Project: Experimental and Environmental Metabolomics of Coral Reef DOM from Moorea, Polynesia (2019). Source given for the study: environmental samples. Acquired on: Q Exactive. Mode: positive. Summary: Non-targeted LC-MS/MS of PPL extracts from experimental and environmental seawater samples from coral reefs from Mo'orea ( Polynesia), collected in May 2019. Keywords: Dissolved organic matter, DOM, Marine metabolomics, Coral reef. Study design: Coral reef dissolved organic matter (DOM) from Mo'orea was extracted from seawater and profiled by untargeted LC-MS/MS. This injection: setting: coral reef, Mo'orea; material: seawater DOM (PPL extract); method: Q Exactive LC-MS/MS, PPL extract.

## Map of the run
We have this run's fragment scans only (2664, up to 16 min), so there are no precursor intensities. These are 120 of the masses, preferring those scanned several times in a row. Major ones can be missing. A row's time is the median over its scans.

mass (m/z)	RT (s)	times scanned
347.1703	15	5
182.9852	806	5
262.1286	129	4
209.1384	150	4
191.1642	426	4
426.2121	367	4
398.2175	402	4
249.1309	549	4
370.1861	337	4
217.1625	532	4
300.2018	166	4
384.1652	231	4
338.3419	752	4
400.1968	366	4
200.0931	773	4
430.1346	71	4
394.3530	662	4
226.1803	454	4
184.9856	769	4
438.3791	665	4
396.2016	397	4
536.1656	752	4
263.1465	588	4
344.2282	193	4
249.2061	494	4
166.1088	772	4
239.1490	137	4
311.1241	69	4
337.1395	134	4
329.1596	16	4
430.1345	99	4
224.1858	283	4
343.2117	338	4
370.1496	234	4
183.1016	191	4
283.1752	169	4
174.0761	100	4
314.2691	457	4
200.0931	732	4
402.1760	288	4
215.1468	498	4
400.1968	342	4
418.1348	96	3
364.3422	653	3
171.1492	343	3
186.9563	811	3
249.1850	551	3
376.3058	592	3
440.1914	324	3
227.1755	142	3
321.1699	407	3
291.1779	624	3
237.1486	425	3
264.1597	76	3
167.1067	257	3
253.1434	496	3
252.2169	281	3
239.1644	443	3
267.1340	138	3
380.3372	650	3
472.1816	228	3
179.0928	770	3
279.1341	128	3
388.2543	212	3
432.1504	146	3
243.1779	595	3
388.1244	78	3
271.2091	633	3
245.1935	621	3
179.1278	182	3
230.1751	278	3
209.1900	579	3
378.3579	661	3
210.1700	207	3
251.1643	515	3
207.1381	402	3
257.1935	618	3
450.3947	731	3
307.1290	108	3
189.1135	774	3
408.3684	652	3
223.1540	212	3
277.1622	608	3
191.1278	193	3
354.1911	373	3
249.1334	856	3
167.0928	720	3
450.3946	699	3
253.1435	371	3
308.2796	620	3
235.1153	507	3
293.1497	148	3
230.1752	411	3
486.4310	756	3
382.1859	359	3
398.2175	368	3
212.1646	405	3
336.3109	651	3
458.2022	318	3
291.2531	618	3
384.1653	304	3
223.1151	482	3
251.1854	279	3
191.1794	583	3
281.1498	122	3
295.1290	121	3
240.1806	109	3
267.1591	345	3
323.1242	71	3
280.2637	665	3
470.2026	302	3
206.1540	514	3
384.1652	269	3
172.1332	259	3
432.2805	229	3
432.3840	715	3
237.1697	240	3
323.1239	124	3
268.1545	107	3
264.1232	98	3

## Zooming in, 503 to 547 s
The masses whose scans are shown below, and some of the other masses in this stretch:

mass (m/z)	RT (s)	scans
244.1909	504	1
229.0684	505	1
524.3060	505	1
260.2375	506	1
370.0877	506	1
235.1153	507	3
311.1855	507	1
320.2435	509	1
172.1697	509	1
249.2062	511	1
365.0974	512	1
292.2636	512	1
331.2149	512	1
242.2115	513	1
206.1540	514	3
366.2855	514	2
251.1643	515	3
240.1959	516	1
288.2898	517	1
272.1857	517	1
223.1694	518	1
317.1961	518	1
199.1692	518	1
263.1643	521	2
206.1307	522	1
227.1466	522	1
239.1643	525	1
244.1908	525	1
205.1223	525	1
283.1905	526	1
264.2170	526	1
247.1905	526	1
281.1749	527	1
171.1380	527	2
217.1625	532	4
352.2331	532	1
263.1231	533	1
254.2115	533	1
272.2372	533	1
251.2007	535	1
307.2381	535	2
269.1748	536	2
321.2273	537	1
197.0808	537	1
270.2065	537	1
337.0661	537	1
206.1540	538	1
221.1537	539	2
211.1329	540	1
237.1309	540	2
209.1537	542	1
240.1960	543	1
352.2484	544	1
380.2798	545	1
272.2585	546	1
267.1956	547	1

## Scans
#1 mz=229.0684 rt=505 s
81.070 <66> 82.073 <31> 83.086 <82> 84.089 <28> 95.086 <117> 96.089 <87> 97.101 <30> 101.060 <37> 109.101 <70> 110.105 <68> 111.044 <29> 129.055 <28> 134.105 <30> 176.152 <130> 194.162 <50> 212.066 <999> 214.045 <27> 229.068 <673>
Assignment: Ion formula probably C14H13OS+. Confidence 0.65.
Fragment ions:
m/z 229.068 C14H13OS+ (precursor)
m/z 212.066 C14H12S+•
m/z 81.070 C6H9+ (C8H4OS lost)

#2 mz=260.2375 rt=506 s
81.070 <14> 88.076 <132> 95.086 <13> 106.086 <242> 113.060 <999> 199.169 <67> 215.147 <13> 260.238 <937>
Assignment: Ion formula probably C18H30N+. Another ion of the same compound would help confirm this. Some main peaks are unassigned, so the spectrum may be mixed.

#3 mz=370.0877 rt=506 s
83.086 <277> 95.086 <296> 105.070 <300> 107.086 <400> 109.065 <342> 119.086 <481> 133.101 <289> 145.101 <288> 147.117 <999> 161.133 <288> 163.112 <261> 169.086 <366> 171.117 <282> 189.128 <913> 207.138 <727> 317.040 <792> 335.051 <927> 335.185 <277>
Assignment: Precursor loses H2O + NH3 to 335.051. Fragments with one fitting formula: 169.086 C9H13O3+, 163.112 C11H15O+, 161.133 C12H17+, 147.117 C11H15+, 145.101 C11H13+, 133.101 C10H13+, 119.086 C9H11+, 109.065 C7H9O+, 107.086 C8H11+, 105.070 C8H9+, 95.086 C7H11+, 83.086 C6H11+. Ranked ion formulas (unconfirmed): C17H21ClNO4S+, score 0.31. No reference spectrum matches.

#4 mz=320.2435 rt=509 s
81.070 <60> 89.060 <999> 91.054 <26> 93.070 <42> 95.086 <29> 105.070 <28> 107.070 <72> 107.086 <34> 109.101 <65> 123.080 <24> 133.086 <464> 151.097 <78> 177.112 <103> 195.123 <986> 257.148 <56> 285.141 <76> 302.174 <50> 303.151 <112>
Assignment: C16H34NO5+; most likely C16H30O5 as [M+NH4]+. No structure assigned. Confidence 0.86.
Chance of each structure for C16H30O5 [M+NH4]+:
18% 2-[2-[2-(2-octa-2,7-dienoxyethoxy)ethoxy]ethoxy]ethanol, C=CCCCC=CCOCCOCCOCCOCCO
4% OCCOCCOCCOCCOC1CCC=CCCC1 (in silico)
78% none of these
Fragment ions:
m/z 195.123 C8H19O5+ (C8H15N lost)
m/z 177.112 C8H17O4+ (C8H17NO lost)
m/z 151.097 C6H15O4+ (C10H19NO lost)
m/z 133.086 C6H13O3+ (C10H21NO2 lost)
m/z 109.101 C8H13+
m/z 107.070 C4H11O3+
m/z 93.070 C7H9+
m/z 89.060 C4H9O2+
m/z 81.070 C6H9+

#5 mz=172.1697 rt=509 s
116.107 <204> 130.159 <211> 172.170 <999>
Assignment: C10H22NO+; most likely C10H21NO as [M+H]+. No structure assigned. Confidence 0.99. Class: Carboxylic acids and derivatives.
Chance of each structure for C10H21NO [M+H]+:
39% N,N-Dibutylacetamide, CCCCN(CCCC)C(C)=O
61% none of these
Fragment ions:
m/z 172.170 C10H22NO+ (precursor)
m/z 130.159 C8H20N+ (C2H2O lost)
m/z 116.107 C6H14NO+ (C4H8 lost)

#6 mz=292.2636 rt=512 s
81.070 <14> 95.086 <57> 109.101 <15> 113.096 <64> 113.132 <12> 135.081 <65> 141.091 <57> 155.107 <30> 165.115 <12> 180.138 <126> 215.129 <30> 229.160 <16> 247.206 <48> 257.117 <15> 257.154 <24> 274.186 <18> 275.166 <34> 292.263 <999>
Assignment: C19H34NO+; most likely C19H33NO as [M+H]+. No structure assigned. Confidence 0.85.
Fragment ions:
m/z 292.263 C19H34NO+ (precursor)
m/z 247.206 C17H27O+ (C2H7N lost)
m/z 180.138 C11H18NO+ (C8H16 lost)
m/z 135.081 C9H11O+ (C10H23N lost)
m/z 113.132 C8H17+ (C11H17NO lost)
m/z 113.096 C7H13O+ (C12H21N lost)
m/z 109.101 C8H13+ (C11H21NO lost)
m/z 95.086 C7H11+ (C12H23NO lost)
m/z 81.070 C6H9+

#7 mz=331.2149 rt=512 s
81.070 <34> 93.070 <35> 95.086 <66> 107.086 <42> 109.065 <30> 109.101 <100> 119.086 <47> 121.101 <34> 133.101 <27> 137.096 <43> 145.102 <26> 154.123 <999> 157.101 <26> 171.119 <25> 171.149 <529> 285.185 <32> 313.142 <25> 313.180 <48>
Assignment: Fragments with one fitting formula: 171.149 C9H19N2O+, 154.123 C9H16NO+, 109.101 C8H13+, 95.086 C7H11+. Formula: undetermined. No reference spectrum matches.

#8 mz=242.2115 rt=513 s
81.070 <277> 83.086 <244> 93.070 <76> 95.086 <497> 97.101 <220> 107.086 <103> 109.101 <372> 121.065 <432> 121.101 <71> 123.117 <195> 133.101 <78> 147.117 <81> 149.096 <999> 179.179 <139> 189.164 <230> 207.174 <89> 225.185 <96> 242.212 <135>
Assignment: The ion is C14H28NO2+. Confidence 0.91.
Fragment ions:
m/z 242.212 C14H28NO2+ (precursor)
m/z 225.185 C14H25O2+ (NH3 lost)
m/z 207.174 C14H23O+ (H2O + NH3 lost)
m/z 189.164 C14H21+ (2 H2O + NH3 lost)
m/z 179.179 C13H23+ (CH5NO2 lost)
m/z 147.117 C11H15+
m/z 133.101 C10H13+
m/z 123.117 C9H15+ (C5H13NO2 lost)
m/z 121.101 C9H13+
m/z 121.065 C8H9O+
m/z 109.101 C8H13+ (C6H15NO2 lost)
m/z 107.086 C8H11+
m/z 97.101 C7H13+ (C7H15NO2 lost)
m/z 95.086 C7H11+ (C7H17NO2 lost)
m/z 93.070 C7H9+
m/z 83.086 C6H11+ (C8H17NO2 lost)
m/z 81.070 C6H9+ (C8H19NO2 lost)

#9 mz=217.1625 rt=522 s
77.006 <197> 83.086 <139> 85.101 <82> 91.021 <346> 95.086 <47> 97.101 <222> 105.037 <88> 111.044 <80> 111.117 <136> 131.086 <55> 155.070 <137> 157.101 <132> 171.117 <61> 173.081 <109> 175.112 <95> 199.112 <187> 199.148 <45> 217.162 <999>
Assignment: C12H25OS+; most likely C12H24OS as [M+H]+. No structure assigned. This scan alone may not settle the call. Confidence 0.85.
Fragment ions:
m/z 217.162 C12H25OS+ (precursor)
m/z 111.117 C8H15+ (C4H10OS lost)
m/z 105.037 C4H9OS+ (C8H16 lost)
m/z 97.101 C7H13+ (C5H12OS lost)
m/z 95.086 C7H11+
m/z 91.021 C3H7OS+ (C9H18 lost)
m/z 85.101 C6H13+ (C6H12OS lost)
m/z 83.086 C6H11+ (C6H14OS lost)
m/z 77.006 C2H5OS+ (C10H20 lost)

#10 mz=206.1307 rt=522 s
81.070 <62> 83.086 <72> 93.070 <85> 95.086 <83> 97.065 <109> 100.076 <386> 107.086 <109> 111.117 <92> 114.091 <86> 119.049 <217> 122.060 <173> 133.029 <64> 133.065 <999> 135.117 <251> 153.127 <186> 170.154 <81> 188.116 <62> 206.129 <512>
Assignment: Fragments with one fitting formula: 170.154 C10H20NO+, 153.127 C10H17O+, 135.117 C10H15+, 122.060 C7H8NO+, 114.091 C6H12NO+, 111.117 C8H15+, 107.086 C8H11+, 100.076 C5H10NO+, 97.065 C6H9O+, 95.086 C7H11+, 93.070 C7H9+, 83.086 C6H11+, 81.070 C6H9+. Formula: undetermined. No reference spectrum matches.

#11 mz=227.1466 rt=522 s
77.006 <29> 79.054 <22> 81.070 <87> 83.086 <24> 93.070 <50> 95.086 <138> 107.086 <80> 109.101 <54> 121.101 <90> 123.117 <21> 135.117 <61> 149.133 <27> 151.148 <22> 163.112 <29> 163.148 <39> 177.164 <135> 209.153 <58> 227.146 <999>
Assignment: C13H23OS+; most likely C13H22OS as [M+H]+. No structure assigned. Confidence 0.85.
Fragment ions:
m/z 227.146 C13H23OS+ (precursor)
m/z 177.164 C13H21+ (H2OS lost)
m/z 163.148 C12H19+ (CH4OS lost)
m/z 163.112 C11H15O+
m/z 151.148 C11H19+ (C2H4OS lost)
m/z 149.133 C11H17+ (C2H6OS lost)
m/z 135.117 C10H15+ (C3H8OS lost)
m/z 123.117 C9H15+ (C4H8OS lost)
m/z 121.101 C9H13+ (C4H10OS lost)
m/z 109.101 C8H13+ (C5H10OS lost)
m/z 107.086 C8H11+ (C5H12OS lost)
m/z 95.086 C7H11+ (C6H12OS lost)
m/z 93.070 C7H9+ (C6H14OS lost)
m/z 83.086 C6H11+ (C7H12OS lost)
m/z 81.070 C6H9+ (C7H14OS lost)
m/z 79.054 C6H7+ (C7H16OS lost)
m/z 77.006 C2H5OS+ (C11H18 lost)

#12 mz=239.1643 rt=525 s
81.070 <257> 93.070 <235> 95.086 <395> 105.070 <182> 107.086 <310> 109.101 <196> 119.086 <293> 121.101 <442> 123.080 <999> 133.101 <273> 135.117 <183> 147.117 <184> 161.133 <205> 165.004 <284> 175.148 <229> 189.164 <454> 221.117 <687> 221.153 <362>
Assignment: C14H23O3+; most likely C14H22O3 as [M+H]+. No structure assigned. Confidence 0.85.
Chance of each structure for C14H22O3 [M+H]+:
13% geranyl acetoacetate, CC(=O)CC(=O)OCC=C(C)CCC=C(C)C
87% none of these
Fragment ions:
m/z 221.153 C14H21O2+ (H2O lost)
m/z 175.148 C13H19+ (CH2O2 + H2O lost)
m/z 161.133 C12H17+ (C2H6O3 lost)
m/z 147.117 C11H15+ (C3H8O3 lost)
m/z 135.117 C10H15+ (C4H8O3 lost)
m/z 133.101 C10H13+ (C4H10O3 lost)
m/z 123.080 C8H11O+ (C6H12O2 lost)
m/z 121.101 C9H13+ (C5H10O3 lost)
m/z 119.086 C9H11+ (C5H12O3 lost)
m/z 109.101 C8H13+ (C6H10O3 lost)
m/z 107.086 C8H11+ (C6H12O3 lost)
m/z 105.070 C8H9+ (C6H14O3 lost)
m/z 95.086 C7H11+ (C7H12O3 lost)
m/z 93.070 C7H9+ (C7H14O3 lost)
m/z 81.070 C6H9+ (C8H14O3 lost)

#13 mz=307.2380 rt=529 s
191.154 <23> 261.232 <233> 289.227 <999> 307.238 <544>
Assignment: C18H31N2O2+; most likely C18H30N2O2 as [M+H]+. No structure assigned. Confidence 0.80.
Fragment ions:
m/z 307.238 C18H31N2O2+ (precursor)
m/z 289.227 C18H29N2O+ (H2O lost)
m/z 261.232 C17H29N2+ (CH2O2 lost)

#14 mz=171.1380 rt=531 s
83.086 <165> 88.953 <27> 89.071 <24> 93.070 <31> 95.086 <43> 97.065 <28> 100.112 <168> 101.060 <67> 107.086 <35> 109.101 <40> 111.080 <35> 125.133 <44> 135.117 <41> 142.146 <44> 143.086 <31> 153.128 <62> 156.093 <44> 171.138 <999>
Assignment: C10H19O2+; most likely C10H18O2 as [M+H]+. No structure assigned. Confidence 0.96.
Fragment ions:
m/z 171.138 C10H19O2+ (precursor)
m/z 153.128 C10H17O+ (H2O lost)
m/z 135.117 C10H15+ (2 H2O lost)
m/z 125.133 C9H17+ (CH2O2 lost)
m/z 111.080 C7H11O+ (C3H8O lost)
m/z 109.101 C8H13+ (C2H6O2 lost)
m/z 107.086 C8H11+
m/z 101.060 C5H9O2+ (C5H10 lost)
m/z 97.065 C6H9O+ (C4H10O lost)
m/z 95.086 C7H11+ (C3H8O2 lost)
m/z 93.070 C7H9+
m/z 83.086 C6H11+ (C4H8O2 lost)

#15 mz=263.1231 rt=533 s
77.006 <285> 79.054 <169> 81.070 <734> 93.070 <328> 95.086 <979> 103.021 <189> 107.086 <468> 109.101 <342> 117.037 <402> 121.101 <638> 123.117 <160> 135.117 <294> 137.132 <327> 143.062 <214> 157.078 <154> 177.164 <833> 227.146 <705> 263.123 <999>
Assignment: Ion formula probably C13H24ClOS+. Confidence 0.53.
Fragment ions:
m/z 263.123 C13H24ClOS+ (precursor)
m/z 227.146 C13H23OS+ (HCl lost)
m/z 177.164 C13H21+
m/z 157.078 C9H14Cl+ (C4H10OS lost)
m/z 143.062 C8H12Cl+ (C5H12OS lost)
m/z 137.132 C10H17+ (C3H7ClOS lost)
m/z 135.117 C10H15+
m/z 123.117 C9H15+ (C4H9ClOS lost)
m/z 121.101 C9H13+
m/z 117.037 C5H9OS+ (C8H15Cl lost)
m/z 109.101 C8H13+ (C5H11ClOS lost)
m/z 107.086 C8H11+
m/z 103.021 C4H7OS+ (C9H17Cl lost)
m/z 95.086 C7H11+ (C6H13ClOS lost)
m/z 93.070 C7H9+
m/z 81.070 C6H9+ (C7H15ClOS lost)
m/z 79.054 C6H7+
m/z 77.006 C2H5OS+ (C11H19Cl lost)

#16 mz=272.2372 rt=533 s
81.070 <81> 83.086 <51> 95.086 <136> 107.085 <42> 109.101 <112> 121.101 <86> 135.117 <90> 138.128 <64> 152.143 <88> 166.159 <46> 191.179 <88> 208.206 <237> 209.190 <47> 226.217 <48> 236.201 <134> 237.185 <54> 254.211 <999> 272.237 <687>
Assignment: Fragments with one fitting formula: 152.143 C10H18N+, 138.128 C9H16N+, 135.117 C10H15+, 121.101 C9H13+, 109.101 C8H13+, 95.086 C7H11+, 83.086 C6H11+, 81.070 C6H9+. Formula: undetermined. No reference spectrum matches.

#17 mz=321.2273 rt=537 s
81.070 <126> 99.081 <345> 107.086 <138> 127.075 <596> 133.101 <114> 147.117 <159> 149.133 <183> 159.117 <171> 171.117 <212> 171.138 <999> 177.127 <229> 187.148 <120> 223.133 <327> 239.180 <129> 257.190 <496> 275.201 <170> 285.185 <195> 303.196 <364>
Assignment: Ion formula probably C16H33O6+. Confidence 0.58.
Chance of each structure for C16H32O6 [M+H]+:
14% 2-[2-[2-(2-hydroxyethoxy)ethoxy]ethoxy]ethyl octanoate, CCCCCCCC(=O)OCCOCCOCCOCCO
7% CCCCC(CC)C(=O)OCCOCCOCCOCCO
79% none of these
Fragment ions:
m/z 223.133 C13H19O3+
m/z 187.148 C14H19+
m/z 171.138 C10H19O2+ (C6H14O4 lost)
m/z 171.117 C13H15+
m/z 159.117 C12H15+
m/z 149.133 C11H17+
m/z 147.117 C11H15+
m/z 133.101 C10H13+
m/z 127.075 C7H11O2+
m/z 107.086 C8H11+
m/z 99.081 C6H11O+
m/z 81.070 C6H9+

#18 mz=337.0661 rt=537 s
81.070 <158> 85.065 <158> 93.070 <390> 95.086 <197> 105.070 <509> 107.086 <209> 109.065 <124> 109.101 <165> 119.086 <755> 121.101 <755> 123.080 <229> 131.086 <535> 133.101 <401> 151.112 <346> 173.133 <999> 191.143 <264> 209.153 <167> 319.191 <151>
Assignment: Fragments with one fitting formula: 133.101 C10H13+, 131.086 C10H11+, 123.080 C8H11O+, 121.101 C9H13+, 119.086 C9H11+, 109.101 C8H13+, 109.065 C7H9O+, 107.086 C8H11+, 105.070 C8H9+, 95.086 C7H11+, 93.070 C7H9+, 85.065 C5H9O+, 81.070 C6H9+. Ranked ion formulas (unconfirmed): C14H18BrN4O+, score 0.10. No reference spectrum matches.

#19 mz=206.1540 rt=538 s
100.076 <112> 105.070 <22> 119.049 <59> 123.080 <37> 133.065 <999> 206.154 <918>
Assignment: C13H20NO+; most likely C13H19NO as [M+H]+. No structure assigned. Confidence 0.99. Class: Benzene and substituted derivatives.
Fragment ions:
m/z 206.154 C13H20NO+ (precursor)
m/z 133.065 C9H9O+ (C4H11N lost)
m/z 119.049 C8H7O+ (C5H13N lost)
m/z 100.076 C5H10NO+ (C8H10 lost)

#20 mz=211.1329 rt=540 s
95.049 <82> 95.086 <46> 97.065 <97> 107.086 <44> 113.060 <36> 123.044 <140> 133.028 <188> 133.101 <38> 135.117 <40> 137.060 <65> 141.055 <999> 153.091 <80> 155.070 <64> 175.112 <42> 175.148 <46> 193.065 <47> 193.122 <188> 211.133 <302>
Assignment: The ion is C12H19O3+. Confidence 1.00.
Fragment ions:
m/z 211.133 C12H19O3+ (precursor)
m/z 193.122 C12H17O2+ (H2O lost)
m/z 175.112 C12H15O+ (2 H2O lost)
m/z 155.070 C8H11O3+ (C4H8 lost)
m/z 153.091 C9H13O2+ (C3H6O lost)
m/z 141.055 C7H9O3+ (C5H10 lost)
m/z 137.060 C8H9O2+ (C4H10O lost)
m/z 135.117 C10H15+ (C2H4O3 lost)
m/z 123.044 C7H7O2+ (C5H12O lost)
m/z 107.086 C8H11+ (C4H8O3 lost)
m/z 97.065 C6H9O+ (C6H10O2 lost)
m/z 95.086 C7H11+ (C5H8O3 lost)
m/z 95.049 C6H7O+ (C6H12O2 lost)

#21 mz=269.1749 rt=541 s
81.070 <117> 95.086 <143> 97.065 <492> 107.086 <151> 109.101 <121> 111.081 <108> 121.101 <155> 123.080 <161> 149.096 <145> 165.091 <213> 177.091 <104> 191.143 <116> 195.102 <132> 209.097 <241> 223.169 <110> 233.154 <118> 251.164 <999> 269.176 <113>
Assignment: The ion is C15H25O4+. Confidence 1.00.
Fragment ions:
m/z 269.176 C15H25O4+ (precursor)
m/z 251.164 C15H23O3+ (H2O lost)
m/z 233.154 C15H21O2+ (2 H2O lost)
m/z 223.169 C14H23O2+ (CH2O2 lost)
m/z 195.102 C11H15O3+ (C4H10O lost)
m/z 191.143 C13H19O+ (C2H6O3 lost)
m/z 165.091 C10H13O2+ (C5H12O2 lost)
m/z 149.096 C10H13O+ (C5H12O3 lost)
m/z 123.080 C8H11O+ (C7H14O3 lost)
m/z 121.101 C9H13+ (C6H12O4 lost)
m/z 111.081 C7H11O+ (C8H14O3 lost)
m/z 109.101 C8H13+ (C7H12O4 lost)
m/z 107.086 C8H11+ (C7H14O4 lost)
m/z 97.065 C6H9O+ (C9H16O3 lost)
m/z 95.086 C7H11+ (C8H14O4 lost)
m/z 81.070 C6H9+ (C9H16O4 lost)

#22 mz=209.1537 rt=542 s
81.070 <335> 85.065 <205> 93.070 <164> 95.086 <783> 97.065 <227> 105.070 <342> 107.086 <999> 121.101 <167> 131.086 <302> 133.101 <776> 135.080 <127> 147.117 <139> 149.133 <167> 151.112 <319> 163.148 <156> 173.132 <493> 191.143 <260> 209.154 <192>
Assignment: The ion is C13H21O2+. Confidence 1.00.
Fragment ions:
m/z 209.154 C13H21O2+ (precursor)
m/z 191.143 C13H19O+ (H2O lost)
m/z 173.132 C13H17+ (2 H2O lost)
m/z 163.148 C12H19+ (CH2O2 lost)
m/z 151.112 C10H15O+ (C3H6O lost)
m/z 149.133 C11H17+ (C2H4O2 lost)
m/z 147.117 C11H15+ (C2H6O2 lost)
m/z 135.080 C9H11O+ (C4H10O lost)
m/z 133.101 C10H13+ (C3H8O2 lost)
m/z 131.086 C10H11+
m/z 121.101 C9H13+ (C4H8O2 lost)
m/z 107.086 C8H11+ (C5H10O2 lost)
m/z 105.070 C8H9+ (C5H12O2 lost)
m/z 97.065 C6H9O+ (C7H12O lost)
m/z 95.086 C7H11+ (C6H10O2 lost)
m/z 93.070 C7H9+ (C6H12O2 lost)
m/z 85.065 C5H9O+ (C8H12O lost)
m/z 81.070 C6H9+ (C7H12O2 lost)

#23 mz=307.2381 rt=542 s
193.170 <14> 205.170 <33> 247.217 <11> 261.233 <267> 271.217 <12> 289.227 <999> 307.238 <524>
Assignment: The ion is C18H31N2O2+. Confidence 0.99.
Fragment ions:
m/z 307.238 C18H31N2O2+ (precursor)
m/z 289.227 C18H29N2O+ (H2O lost)
m/z 261.233 C17H29N2+ (CH2O2 lost)

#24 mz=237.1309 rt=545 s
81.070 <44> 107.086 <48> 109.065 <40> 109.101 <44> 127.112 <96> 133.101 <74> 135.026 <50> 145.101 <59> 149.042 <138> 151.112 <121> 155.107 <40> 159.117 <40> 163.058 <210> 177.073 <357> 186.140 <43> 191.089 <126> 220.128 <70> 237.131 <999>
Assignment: The ion is C14H21OS+. Confidence 0.98.
Fragment ions:
m/z 237.131 C14H21OS+ (precursor)
m/z 220.128 C14H20S+•
m/z 191.089 C12H15S+ (C2H6O lost)
m/z 186.140 C14H18+•
m/z 177.073 C11H13S+ (C3H8O lost)
m/z 163.058 C10H11S+ (C4H10O lost)
m/z 159.117 C12H15+ (C2H6OS lost)
m/z 151.112 C10H15O+ (C4H6S lost)
m/z 149.042 C9H9S+ (C5H12O lost)
m/z 145.101 C11H13+ (C3H8OS lost)
m/z 135.026 C8H7S+ (C6H14O lost)
m/z 133.101 C10H13+ (C4H8OS lost)
m/z 127.112 C8H15O+ (C6H6S lost)
m/z 109.101 C8H13+ (C6H8OS lost)
m/z 109.065 C7H9O+ (C7H12S lost)
m/z 107.086 C8H11+ (C6H10OS lost)
m/z 81.070 C6H9+ (C8H12OS lost)

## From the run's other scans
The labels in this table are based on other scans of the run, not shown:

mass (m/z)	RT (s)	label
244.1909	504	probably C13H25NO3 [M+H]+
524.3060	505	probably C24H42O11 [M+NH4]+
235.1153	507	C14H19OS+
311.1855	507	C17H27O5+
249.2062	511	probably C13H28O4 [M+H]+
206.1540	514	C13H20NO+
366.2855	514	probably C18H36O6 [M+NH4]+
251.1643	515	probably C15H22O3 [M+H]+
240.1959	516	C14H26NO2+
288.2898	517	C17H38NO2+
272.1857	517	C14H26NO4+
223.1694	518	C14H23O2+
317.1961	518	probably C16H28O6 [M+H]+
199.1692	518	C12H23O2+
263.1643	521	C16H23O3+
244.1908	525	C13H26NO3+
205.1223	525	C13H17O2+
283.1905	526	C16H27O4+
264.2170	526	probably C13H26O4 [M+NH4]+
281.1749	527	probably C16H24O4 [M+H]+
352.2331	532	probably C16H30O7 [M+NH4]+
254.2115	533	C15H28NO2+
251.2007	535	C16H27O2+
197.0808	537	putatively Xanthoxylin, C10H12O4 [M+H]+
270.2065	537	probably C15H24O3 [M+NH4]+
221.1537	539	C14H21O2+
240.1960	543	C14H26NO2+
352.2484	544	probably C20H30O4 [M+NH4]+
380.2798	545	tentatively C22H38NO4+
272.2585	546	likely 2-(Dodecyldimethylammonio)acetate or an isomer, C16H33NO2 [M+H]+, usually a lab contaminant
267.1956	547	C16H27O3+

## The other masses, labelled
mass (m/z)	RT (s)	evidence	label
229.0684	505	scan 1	tentatively C14H13OS+
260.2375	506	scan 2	tentatively C18H30N+ (the spectrum may be mixed)
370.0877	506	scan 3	no label
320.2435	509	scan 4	probably C16H30O5 [M+NH4]+
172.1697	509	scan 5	probably C10H21NO [M+H]+
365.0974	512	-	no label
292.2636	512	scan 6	probably C19H33NO [M+H]+
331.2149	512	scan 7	no label
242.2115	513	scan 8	C14H28NO2+
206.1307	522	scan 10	no label
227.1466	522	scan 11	probably C13H22OS [M+H]+
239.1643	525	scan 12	probably C14H22O3 [M+H]+
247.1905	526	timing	probably [M+H]+ of the molecule that gives 264.2170 (C13H26O4)
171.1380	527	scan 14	probably C10H18O2 [M+H]+
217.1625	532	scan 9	probably C12H24OS [M+H]+
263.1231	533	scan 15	tentatively C13H24ClOS+
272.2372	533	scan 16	no label
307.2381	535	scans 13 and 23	probably C18H30N2O2 [M+H]+
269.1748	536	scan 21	C15H25O4+
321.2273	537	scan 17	tentatively C16H33O6+
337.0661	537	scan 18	no label
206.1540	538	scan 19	probably C13H19NO [M+H]+
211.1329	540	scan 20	C12H19O3+
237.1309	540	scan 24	C14H21OS+
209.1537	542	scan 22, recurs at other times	C13H21O2+ (perhaps background, or a peak's tail)

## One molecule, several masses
- At 526 s, 2 masses probably come from one molecule, C13H26O4: 264.2170 [M+NH4]+ and 247.1905 [M+H]+.